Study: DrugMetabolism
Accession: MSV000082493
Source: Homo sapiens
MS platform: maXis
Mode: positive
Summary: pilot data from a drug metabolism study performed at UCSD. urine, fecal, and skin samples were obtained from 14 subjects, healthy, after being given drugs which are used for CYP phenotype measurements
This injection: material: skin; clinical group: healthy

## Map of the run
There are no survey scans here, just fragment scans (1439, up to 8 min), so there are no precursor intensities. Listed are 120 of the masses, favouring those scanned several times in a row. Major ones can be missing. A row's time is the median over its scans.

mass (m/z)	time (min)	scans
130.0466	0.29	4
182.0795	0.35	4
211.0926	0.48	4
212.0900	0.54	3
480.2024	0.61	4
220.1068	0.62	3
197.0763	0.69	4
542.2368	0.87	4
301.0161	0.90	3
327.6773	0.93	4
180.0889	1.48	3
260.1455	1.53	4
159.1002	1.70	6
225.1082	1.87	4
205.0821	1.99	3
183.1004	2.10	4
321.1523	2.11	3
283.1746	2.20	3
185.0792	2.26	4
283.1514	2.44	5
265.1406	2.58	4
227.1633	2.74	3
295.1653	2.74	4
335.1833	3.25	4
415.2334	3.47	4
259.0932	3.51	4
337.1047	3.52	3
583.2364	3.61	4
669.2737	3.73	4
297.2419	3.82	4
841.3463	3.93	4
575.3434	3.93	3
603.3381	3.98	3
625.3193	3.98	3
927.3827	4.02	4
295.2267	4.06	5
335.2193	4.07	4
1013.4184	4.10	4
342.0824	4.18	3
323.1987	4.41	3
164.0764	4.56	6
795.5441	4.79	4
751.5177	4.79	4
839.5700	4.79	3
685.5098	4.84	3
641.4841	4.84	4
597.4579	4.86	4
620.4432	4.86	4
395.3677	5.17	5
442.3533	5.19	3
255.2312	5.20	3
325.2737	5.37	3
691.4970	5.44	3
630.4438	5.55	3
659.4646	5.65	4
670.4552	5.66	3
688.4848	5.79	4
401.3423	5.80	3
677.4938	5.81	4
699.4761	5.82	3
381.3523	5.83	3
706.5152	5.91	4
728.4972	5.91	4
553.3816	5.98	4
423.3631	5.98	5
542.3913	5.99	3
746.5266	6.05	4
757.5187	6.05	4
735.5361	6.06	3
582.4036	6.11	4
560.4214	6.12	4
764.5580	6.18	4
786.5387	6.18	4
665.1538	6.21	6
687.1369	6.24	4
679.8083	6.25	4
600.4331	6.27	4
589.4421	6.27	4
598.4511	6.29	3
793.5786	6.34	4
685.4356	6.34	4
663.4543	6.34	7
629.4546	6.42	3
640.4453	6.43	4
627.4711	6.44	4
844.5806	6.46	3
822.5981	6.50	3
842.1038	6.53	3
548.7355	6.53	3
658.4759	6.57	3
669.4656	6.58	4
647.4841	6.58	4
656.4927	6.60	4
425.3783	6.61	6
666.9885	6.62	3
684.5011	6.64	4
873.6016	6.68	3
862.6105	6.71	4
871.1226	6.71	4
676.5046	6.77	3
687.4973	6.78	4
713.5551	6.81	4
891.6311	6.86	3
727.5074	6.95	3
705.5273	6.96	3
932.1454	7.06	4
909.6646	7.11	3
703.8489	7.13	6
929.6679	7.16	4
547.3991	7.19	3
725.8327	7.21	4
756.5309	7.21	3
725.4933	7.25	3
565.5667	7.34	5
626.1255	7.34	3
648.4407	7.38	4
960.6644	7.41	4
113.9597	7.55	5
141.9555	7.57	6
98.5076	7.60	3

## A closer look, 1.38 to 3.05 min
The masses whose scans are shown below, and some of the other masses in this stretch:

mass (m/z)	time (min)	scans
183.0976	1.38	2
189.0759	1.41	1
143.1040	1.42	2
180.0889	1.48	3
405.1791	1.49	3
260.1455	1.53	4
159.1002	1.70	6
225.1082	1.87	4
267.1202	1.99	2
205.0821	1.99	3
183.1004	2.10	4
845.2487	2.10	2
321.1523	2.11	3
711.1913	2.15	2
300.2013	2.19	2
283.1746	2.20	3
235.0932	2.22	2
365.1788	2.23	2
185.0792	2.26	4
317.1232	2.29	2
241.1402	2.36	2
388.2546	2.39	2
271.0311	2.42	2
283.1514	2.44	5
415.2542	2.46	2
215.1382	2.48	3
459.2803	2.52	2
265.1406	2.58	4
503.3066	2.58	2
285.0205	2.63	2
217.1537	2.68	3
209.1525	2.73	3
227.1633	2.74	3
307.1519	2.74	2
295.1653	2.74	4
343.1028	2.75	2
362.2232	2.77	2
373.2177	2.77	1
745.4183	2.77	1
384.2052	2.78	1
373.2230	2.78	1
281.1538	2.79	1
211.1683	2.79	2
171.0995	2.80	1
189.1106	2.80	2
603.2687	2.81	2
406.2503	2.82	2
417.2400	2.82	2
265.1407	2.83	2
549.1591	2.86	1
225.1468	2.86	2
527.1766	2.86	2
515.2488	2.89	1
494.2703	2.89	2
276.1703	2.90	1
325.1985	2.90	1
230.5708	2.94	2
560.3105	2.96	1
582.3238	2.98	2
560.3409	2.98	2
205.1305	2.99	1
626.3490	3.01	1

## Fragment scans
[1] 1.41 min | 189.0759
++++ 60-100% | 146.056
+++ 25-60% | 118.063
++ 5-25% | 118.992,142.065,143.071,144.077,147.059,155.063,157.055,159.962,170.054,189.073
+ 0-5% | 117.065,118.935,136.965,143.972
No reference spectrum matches. Ranked ion formulas (unconfirmed): C8H13O5+ 0.61. Top candidate: [M+H]+ of C8H12O5. Precursor loses CH2O2 to 143.071.

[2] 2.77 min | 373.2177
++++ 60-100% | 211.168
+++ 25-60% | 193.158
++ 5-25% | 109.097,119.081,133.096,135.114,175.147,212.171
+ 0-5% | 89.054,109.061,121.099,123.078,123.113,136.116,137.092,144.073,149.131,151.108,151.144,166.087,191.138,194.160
Likely formula C19H32O7 ([M+H]+, ion C19H33O7+). A better scan would help confirm this. (p = 0.75).
Assigned peaks:
175.147 = C13H19+
193.158 = C13H21O+
211.168 = C13H23O2+

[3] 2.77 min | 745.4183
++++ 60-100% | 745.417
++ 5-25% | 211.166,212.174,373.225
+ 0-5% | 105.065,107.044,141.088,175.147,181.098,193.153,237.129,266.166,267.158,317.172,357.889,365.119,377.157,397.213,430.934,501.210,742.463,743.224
[M+Na]+ of C32H66O17, probably HO-PEG16-OH, OCCOCCOCCOCCOCCOCCOCCOCCOCCOCCOCCOCCOCCOCCOCCOCCO. This ion alone may not settle the call. (p = 0.76).
Assigned peaks:
141.088 = C6H14NaO2+
175.147 = C13H19+
501.210 = C18H38NaO14+
745.417 = C32H66NaO17+ (precursor)

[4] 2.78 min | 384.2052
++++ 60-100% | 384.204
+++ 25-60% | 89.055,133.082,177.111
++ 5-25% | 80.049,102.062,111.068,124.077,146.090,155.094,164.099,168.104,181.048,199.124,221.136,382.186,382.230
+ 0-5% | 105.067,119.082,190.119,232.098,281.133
Tentative composition C19H30NO7+. This spectrum alone may not be enough to confirm it.

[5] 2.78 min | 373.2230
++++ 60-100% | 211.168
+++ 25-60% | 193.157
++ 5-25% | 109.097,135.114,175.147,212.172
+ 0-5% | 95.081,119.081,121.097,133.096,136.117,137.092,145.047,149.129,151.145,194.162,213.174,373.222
Tentative composition C19H33O7+. A better scan would help confirm this. (p = 0.87).
Assigned peaks:
175.147 = C13H19+
193.157 = C13H21O+
211.168 = C13H23O2+
373.222 = C19H33O7+ (precursor)

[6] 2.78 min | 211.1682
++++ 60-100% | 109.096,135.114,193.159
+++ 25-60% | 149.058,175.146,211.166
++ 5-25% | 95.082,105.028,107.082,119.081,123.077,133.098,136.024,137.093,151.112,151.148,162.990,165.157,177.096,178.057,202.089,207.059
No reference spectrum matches. No formula scored well. Precursor loses 2 H2O to 175.146, C2H4O2 to 151.148. Fragments with one fitting formula: 151.148 C11H19+.

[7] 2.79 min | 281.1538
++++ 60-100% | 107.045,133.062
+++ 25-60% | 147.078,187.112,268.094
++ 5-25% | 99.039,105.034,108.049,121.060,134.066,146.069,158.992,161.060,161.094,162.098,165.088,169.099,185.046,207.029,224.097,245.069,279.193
The ion is C19H21O2+. This ion alone may not settle the call. Some main peaks are unassigned, so the spectrum may be mixed.

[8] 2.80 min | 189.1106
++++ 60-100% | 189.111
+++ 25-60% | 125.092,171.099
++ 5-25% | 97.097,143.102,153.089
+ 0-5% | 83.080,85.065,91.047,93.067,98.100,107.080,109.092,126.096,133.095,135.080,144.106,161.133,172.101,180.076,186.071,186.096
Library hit: Azelaic acid; C9H16O4; [M+H]+; O=C(O)CCCCCCCC(=O)O.
Assigned peaks:
135.080 = C9H11O+ (3 H2O lost)
171.099 = C9H15O3+ (H2O lost)
189.111 = C9H17O4+ (precursor)

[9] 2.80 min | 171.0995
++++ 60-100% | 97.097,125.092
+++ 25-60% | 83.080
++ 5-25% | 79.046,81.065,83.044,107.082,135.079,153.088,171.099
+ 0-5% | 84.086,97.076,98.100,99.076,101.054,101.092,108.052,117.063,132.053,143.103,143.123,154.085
Appears at about the same time as scan 8, and the two masses fit one molecule, C9H16O4, as [M+H]+ there and [M+H-H2O]+ here. The ion is then C9H15O3+.

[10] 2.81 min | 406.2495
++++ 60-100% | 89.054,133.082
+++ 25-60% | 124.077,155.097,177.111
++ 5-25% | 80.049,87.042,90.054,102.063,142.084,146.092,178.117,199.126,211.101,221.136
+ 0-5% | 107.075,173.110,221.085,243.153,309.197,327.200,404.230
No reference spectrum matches. No formula scored well. Fragments with one fitting formula: 90.054 C3H8NO2+, 87.042 C4H7O2+.

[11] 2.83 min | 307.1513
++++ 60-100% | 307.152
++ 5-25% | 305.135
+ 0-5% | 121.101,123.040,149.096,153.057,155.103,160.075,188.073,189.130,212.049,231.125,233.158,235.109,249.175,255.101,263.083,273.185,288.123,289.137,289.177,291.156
Tentative composition C15H24NaO5+.

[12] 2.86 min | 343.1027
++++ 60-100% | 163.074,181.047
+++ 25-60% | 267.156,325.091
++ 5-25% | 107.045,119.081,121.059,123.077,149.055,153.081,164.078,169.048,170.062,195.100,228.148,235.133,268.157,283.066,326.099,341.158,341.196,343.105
Tentative composition C15H19O9+. A better scan would help confirm this. (p = 0.77).
Assigned peaks:
163.074 = C10H11O2+
169.048 = C8H9O4+
181.047 = C9H9O4+
195.100 = C11H15O3+
325.091 = C15H17O8+ (H2O lost)
343.105 = C15H19O9+ (precursor)

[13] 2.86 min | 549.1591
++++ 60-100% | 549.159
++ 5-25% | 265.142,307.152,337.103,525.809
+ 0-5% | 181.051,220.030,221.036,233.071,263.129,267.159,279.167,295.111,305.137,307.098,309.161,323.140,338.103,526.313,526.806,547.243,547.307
Tentative composition C24H30NaO13+. This ion alone may not settle the call. (p = 0.68).
Assigned peaks:
263.129 = C15H19O4+
267.159 = C15H23O4+
337.103 = C18H18NaO5+
549.159 = C24H30NaO13+ (precursor)

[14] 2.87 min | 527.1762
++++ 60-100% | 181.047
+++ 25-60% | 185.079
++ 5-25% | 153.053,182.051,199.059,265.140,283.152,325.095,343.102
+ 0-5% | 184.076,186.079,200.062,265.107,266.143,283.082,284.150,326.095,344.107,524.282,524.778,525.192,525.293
Tentatively COc1cc(C(=O)OCC2OC(Oc3cc(OC)c(OC)c(OC)c3)C(O)C(O)C2O)cc(OC)c1O or a related isomer (C24H30O13, [M+H]+). (p = 0.52).
Chance of each structure for C24H30O13 [M+H]+:
COc1cc(C(=O)OCC2OC(Oc3cc(OC)c(OC)c(OC)c3)C(O)C(O)C2O)cc(OC)c1O (12%)
COc1cc(OC)c(OC2OC(COC(=O)c3cc(OC)c(O)c(OC)c3)C(O)C(O)C2O)c(OC)c1 (in silico) (4%)
other (84%)
Assigned peaks:
153.053 = C8H9O3+
181.047 = C9H9O4+
185.079 = C9H13O4+
199.059 = C9H11O5+
265.140 = C15H21O4+
283.152 = C15H23O5+
343.102 = C15H19O9+

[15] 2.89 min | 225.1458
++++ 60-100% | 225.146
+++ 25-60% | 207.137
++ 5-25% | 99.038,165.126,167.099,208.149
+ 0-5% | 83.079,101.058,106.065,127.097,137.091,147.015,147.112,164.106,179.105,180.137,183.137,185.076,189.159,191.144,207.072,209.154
Likely formula C13H20O3 ([M+H]+, ion C13H21O3+). A better scan would help confirm this. (p = 0.88).
Assigned peaks:
101.058 = C5H9O2+
165.126 = C11H17O+ (C2H4O2 lost)
179.105 = C11H15O2+ (C2H6O lost)
183.137 = C11H19O2+ (C2H2O lost)
207.137 = C13H19O2+ (H2O lost)
225.146 = C13H21O3+ (precursor)

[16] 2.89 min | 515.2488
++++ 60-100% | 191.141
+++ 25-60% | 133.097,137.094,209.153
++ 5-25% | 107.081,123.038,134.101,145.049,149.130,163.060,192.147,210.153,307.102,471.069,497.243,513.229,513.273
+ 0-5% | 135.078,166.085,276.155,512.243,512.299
The ion is C25H39O11+. A better scan would help confirm this. (p = 0.92).
Assigned peaks:
145.049 = C6H9O4+
149.130 = C11H17+
163.060 = C6H11O5+
191.141 = C13H19O+
209.153 = C13H21O2+
307.102 = C12H19O9+

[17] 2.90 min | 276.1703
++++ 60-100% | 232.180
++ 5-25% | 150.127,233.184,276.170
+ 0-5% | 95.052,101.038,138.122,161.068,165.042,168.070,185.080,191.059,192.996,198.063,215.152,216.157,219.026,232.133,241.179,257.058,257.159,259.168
The ion is C15H22N3O2+. A better scan would help confirm this. (p = 0.93).
Chance of each structure for C15H21N3O2 [M+H]+:
CCCCCc1cccn1C(Cc1cnc[nH]1)C(=O)O (in silico) (10%)
other (90%)
Assigned peaks:
150.127 = C10H16N+
232.180 = C14H22N3+ (CO2 lost)
276.170 = C15H22N3O2+ (precursor)

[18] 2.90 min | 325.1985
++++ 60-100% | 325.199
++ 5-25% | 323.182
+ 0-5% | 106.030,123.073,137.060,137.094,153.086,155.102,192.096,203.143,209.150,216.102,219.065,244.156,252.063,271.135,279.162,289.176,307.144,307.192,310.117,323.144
Tentative composition C16H30NaO5+. A better scan would help confirm this.

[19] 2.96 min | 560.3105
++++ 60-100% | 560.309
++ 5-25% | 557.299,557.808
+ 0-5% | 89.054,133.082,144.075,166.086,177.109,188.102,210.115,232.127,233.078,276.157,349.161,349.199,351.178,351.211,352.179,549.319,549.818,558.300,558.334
Tentative composition C27H46NO11+. A better scan would help confirm this.

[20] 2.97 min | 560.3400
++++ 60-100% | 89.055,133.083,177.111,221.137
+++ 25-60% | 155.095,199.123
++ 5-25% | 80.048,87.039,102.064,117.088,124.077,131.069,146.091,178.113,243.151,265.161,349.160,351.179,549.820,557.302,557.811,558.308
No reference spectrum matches. No formula scored well. Fragments with one fitting formula: 124.077 C7H10NO+, 102.064 C3H8N3O+.

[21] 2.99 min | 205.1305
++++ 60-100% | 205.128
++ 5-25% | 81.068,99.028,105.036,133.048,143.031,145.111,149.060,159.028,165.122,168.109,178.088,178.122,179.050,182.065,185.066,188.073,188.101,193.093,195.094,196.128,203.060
The ion is C10H18N2NaO+. A better scan would help confirm this.

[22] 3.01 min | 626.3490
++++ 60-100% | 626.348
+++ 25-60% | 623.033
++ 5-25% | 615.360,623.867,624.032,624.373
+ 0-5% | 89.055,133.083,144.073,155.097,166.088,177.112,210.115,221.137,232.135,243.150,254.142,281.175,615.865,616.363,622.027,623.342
Tentative composition C32H52NO11+. A better scan would help confirm this.

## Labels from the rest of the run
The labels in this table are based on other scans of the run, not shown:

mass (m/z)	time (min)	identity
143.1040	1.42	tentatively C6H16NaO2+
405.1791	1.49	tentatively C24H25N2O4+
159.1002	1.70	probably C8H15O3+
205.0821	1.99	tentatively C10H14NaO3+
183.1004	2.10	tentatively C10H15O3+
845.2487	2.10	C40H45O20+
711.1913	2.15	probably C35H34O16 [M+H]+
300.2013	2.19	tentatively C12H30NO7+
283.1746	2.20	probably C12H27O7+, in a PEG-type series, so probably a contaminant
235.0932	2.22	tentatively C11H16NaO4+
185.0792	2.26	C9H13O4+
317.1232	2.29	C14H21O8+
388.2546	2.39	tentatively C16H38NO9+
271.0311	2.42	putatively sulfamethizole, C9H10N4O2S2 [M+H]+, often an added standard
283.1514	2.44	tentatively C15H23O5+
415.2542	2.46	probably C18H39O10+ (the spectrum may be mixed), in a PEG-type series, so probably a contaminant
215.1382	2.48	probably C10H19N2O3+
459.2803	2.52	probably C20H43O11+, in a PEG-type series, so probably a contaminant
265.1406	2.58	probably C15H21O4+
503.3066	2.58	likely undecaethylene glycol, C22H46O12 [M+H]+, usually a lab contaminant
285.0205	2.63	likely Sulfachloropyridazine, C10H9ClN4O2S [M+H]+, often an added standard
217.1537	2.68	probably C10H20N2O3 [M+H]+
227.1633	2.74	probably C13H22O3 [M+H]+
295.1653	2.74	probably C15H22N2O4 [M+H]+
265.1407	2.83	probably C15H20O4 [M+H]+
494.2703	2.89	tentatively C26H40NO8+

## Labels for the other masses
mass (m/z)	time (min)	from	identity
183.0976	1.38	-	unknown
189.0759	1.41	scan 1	unknown
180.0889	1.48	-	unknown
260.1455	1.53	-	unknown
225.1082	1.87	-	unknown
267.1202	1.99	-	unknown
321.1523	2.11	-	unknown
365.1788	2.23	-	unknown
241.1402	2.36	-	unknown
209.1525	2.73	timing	probably [M+H-H2O]+ of the molecule that gives 227.1633 (C13H22O3)
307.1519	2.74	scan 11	tentatively C15H24NaO5+
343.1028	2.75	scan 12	tentatively C15H19O9+
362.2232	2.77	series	likely a PEG-type polymer or detergent, one of a series 44.026 Da apart in neutral mass
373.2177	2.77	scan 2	probably C19H32O7 [M+H]+
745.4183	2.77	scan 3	likely HO-PEG16-OH, C32H66O17 [M+Na]+, usually a lab contaminant
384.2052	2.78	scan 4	tentatively C19H30NO7+
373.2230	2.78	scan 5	tentatively C19H33O7+
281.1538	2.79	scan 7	probably C19H21O2+ (the spectrum may be mixed)
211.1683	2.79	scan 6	unknown
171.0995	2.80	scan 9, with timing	probably [M+H-H2O]+ of the molecule that gives 189.1106 (putatively Azelaic acid)
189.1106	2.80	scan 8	putatively Azelaic acid, C9H16O4 [M+H]+
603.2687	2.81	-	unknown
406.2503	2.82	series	likely a PEG-type polymer or detergent, one of a series 44.026 Da apart in neutral mass
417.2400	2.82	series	likely a PEG-type polymer or detergent, one of a series 44.026 Da apart in neutral mass
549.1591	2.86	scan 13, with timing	probably [M+Na]+ of the molecule that gives 527.1766 (C24H30O13)
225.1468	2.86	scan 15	probably C13H20O3 [M+H]+
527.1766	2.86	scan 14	tentatively COc1cc(C(=O)OCC2OC(Oc3cc(OC)c(OC)c(OC)c3)C(O)C(O)C2O)cc(OC)c1O or an isomer, C24H30O13 [M+H]+
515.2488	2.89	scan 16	probably C25H39O11+
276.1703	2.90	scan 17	probably C15H22N3O2+
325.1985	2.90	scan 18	tentatively C16H30NaO5+
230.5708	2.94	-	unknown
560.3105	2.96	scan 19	tentatively C27H46NO11+, in a PEG-type series, so probably a contaminant
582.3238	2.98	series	likely a PEG-type polymer or detergent, one of a series 44.026 Da apart in neutral mass
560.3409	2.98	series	likely a PEG-type polymer or detergent, one of a series 44.026 Da apart in neutral mass
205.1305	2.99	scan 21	probably C10H18N2NaO+
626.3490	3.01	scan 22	tentatively C32H52NO11+, in a PEG-type series, so probably a contaminant

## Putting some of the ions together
- At 2.74 min, 2 masses probably come from one molecule, C13H22O3: 227.1633 [M+H]+ and 209.1525 [M+H-H2O]+.
- At 2.80 min, 2 masses probably come from one molecule, putatively Azelaic acid (C9H16O4): 189.1106 [M+H]+ and 171.0995 [M+H-H2O]+.
- At 2.86 min, 2 masses probably come from one molecule, tentatively COc1cc(C(=O)OCC2OC(Oc3cc(OC)c(OC)c(OC)c3)C(O)C(O)C2O)cc(OC)c1O or an isomer (C24H30O13): 527.1766 [M+H]+ and 549.1591 [M+Na]+.